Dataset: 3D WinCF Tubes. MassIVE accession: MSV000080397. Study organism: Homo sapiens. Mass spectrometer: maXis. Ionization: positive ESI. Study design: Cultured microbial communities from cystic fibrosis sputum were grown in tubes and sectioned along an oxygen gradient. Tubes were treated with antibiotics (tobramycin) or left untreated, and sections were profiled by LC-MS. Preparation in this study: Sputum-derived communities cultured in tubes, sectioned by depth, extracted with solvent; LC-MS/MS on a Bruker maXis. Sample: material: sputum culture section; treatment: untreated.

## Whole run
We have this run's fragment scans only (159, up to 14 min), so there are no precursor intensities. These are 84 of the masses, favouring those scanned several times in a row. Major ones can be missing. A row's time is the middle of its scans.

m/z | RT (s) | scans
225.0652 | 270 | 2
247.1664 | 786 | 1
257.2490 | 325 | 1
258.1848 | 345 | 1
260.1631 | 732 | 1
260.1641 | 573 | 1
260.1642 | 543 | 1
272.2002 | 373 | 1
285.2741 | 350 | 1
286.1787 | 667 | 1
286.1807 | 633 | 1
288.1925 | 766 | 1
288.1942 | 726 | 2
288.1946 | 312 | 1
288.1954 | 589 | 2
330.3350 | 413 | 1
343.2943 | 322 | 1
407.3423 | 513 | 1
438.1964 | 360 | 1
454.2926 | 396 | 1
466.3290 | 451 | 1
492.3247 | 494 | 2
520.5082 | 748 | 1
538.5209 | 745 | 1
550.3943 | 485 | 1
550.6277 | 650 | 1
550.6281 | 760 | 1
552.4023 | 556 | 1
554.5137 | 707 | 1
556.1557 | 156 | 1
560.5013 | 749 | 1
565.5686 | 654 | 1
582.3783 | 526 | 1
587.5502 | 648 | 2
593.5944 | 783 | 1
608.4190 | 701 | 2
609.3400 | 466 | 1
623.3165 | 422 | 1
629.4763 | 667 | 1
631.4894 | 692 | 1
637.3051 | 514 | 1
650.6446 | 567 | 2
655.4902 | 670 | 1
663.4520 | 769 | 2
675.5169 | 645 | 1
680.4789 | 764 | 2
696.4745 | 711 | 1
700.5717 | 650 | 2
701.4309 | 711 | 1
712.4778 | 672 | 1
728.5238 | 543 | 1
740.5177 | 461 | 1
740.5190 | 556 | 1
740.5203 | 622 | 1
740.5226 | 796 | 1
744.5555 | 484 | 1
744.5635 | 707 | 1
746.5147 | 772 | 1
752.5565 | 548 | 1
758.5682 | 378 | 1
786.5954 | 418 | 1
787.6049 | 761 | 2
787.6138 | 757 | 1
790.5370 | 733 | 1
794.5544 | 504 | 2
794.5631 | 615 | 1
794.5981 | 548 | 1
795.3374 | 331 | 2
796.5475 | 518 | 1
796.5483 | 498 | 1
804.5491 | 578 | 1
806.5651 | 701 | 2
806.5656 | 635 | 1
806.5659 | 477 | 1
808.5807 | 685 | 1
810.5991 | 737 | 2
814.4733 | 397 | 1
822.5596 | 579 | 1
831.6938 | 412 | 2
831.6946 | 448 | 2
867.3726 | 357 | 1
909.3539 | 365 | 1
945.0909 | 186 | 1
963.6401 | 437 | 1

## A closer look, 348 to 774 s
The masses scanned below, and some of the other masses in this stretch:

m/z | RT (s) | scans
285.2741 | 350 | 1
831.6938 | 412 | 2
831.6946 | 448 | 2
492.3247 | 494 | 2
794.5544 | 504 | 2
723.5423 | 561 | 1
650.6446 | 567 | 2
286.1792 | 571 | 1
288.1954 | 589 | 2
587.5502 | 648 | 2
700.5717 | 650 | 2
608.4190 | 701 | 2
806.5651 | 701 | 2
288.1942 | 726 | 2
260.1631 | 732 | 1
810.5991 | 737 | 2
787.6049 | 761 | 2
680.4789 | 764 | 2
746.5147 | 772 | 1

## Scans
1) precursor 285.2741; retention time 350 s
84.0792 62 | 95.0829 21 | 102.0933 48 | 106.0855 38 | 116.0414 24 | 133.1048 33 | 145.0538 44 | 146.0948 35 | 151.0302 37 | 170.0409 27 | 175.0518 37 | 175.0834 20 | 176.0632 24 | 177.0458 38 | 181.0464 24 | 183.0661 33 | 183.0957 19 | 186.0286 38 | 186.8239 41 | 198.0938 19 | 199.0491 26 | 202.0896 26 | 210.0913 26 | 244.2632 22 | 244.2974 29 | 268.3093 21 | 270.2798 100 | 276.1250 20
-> Low-mass fragments fit 84.0792 C5H10N+.

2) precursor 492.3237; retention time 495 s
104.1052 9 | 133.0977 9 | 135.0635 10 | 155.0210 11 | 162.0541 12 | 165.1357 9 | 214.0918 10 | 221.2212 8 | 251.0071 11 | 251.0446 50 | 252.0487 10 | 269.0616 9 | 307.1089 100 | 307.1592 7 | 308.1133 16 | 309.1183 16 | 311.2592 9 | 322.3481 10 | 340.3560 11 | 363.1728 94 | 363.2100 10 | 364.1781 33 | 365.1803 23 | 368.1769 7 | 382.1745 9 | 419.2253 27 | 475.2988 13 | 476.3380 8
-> Tentative composition C28H47NO4P+. This ion alone may not settle the call. Estimated probability 0.73.
Fragment ions: 251.0446 C12H12O4P+; 307.1089 C16H20O4P+; 322.3481 C22H44N+; 363.1728 C20H28O4P+; 363.2100 C21H32O3P+; 475.2988 C28H44O4P+ loss of NH3

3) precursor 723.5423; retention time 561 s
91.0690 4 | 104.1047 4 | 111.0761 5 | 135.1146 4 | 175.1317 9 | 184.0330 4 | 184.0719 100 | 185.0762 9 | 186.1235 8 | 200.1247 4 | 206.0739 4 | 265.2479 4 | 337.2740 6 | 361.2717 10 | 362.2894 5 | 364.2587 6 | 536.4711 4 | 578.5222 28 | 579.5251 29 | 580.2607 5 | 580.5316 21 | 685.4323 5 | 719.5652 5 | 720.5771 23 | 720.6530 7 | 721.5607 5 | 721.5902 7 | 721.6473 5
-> C41H76N2O6P+; most likely C41H75N2O6P as [M+H]+. No structure assigned. Estimated probability 0.75. Likely class: Sphingolipids.
Fragment ions: 175.1317 C9H19O3+; 361.2717 C23H37O3+; 364.2587 C18H39NO4P+

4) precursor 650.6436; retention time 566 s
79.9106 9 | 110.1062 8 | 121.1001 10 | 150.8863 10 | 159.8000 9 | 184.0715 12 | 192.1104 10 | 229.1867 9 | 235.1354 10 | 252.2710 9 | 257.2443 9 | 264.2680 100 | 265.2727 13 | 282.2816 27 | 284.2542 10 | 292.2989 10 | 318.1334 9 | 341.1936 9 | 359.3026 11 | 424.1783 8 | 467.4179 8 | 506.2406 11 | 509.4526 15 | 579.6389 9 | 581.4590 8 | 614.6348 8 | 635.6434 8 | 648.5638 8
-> Probably Cer 42:1;O2, C42H83NO3, as [M+H]+. Estimated probability 0.75.
Fragment ions: 121.1001 C9H13+; 264.2680 C18H34N+; 292.2989 C20H38N+; 579.6389 C40H83O+ loss of C2HNO2

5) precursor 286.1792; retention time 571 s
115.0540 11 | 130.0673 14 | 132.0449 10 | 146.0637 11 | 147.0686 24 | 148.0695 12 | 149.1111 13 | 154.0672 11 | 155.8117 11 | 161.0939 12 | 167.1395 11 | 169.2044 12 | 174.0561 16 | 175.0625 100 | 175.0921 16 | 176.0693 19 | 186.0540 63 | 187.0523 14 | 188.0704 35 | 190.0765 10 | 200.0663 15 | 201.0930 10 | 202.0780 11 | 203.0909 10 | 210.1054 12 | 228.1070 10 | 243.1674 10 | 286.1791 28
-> C18H24NO2+; most likely C18H23NO2 as [M+H]+. No structure assigned. Estimated probability 0.82.
Fragment ions: 115.0540 C9H7+; 132.0449 C8H6NO+; 176.0693 C10H10NO2+; 186.0540 C11H8NO2+; 188.0704 C11H10NO2+ loss of C7H14; 286.1791 precursor

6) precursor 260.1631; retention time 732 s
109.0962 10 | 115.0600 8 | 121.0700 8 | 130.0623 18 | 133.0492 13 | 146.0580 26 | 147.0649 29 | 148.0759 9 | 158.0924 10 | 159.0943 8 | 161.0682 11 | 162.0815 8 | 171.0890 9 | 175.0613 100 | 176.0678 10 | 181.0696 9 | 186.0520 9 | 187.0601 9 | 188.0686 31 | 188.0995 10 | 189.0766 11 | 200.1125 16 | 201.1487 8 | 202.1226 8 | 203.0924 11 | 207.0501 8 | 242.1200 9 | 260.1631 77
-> Likely 2-heptyl-3-hydroxy-4(1H)-Quinolone, CCCCCCCc1nc2ccccc2c(O)c1O or a close isomer (C16H21NO2, [M+H]+). Estimated probability 0.75. Likely class: Quinolines and derivatives.
Chance of each structure for C16H21NO2 [M+H]+: 2-heptyl-3-hydroxy-4(1H)-Quinolone, CCCCCCCc1nc2ccccc2c(O)c1O 43%; other 57%
Fragment ions: 148.0759 C9H10NO+; 188.0686 C11H10NO2+ loss of C5H12; 202.1226 C13H16NO+ loss of C3H6O; 260.1631 precursor

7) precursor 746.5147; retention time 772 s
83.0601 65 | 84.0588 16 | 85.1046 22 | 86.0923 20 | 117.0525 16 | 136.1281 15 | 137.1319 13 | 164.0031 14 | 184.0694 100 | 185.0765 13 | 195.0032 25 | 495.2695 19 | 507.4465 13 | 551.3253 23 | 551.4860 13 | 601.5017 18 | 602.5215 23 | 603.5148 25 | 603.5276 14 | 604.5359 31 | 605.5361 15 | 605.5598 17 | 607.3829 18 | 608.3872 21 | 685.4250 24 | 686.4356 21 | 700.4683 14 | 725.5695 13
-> Neutral losses: C2H6O to 700.4683. Low-mass fragments fit 137.1319 C10H17+, 83.0601 C4H7N2+.

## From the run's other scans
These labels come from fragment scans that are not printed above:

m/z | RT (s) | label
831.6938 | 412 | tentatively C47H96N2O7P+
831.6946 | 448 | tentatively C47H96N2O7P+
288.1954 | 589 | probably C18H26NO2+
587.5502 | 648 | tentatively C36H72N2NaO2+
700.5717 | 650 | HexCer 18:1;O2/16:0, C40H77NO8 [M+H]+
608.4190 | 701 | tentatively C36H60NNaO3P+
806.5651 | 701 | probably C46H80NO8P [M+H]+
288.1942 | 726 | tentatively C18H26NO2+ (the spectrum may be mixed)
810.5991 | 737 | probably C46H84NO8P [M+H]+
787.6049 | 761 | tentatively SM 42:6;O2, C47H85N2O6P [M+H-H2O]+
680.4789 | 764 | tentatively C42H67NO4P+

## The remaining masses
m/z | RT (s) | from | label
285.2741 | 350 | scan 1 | unknown
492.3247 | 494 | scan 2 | tentatively C28H47NO4P+
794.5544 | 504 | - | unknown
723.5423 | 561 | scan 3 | probably C41H75N2O6P [M+H]+
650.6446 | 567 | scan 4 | likely Cer 42:1;O2, C42H83NO3 [M+H]+
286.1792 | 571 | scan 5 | probably C18H23NO2 [M+H]+
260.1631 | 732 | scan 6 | likely 2-heptyl-3-hydroxy-4(1H)-Quinolone or an isomer, C16H21NO2 [M+H]+
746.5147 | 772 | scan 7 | unknown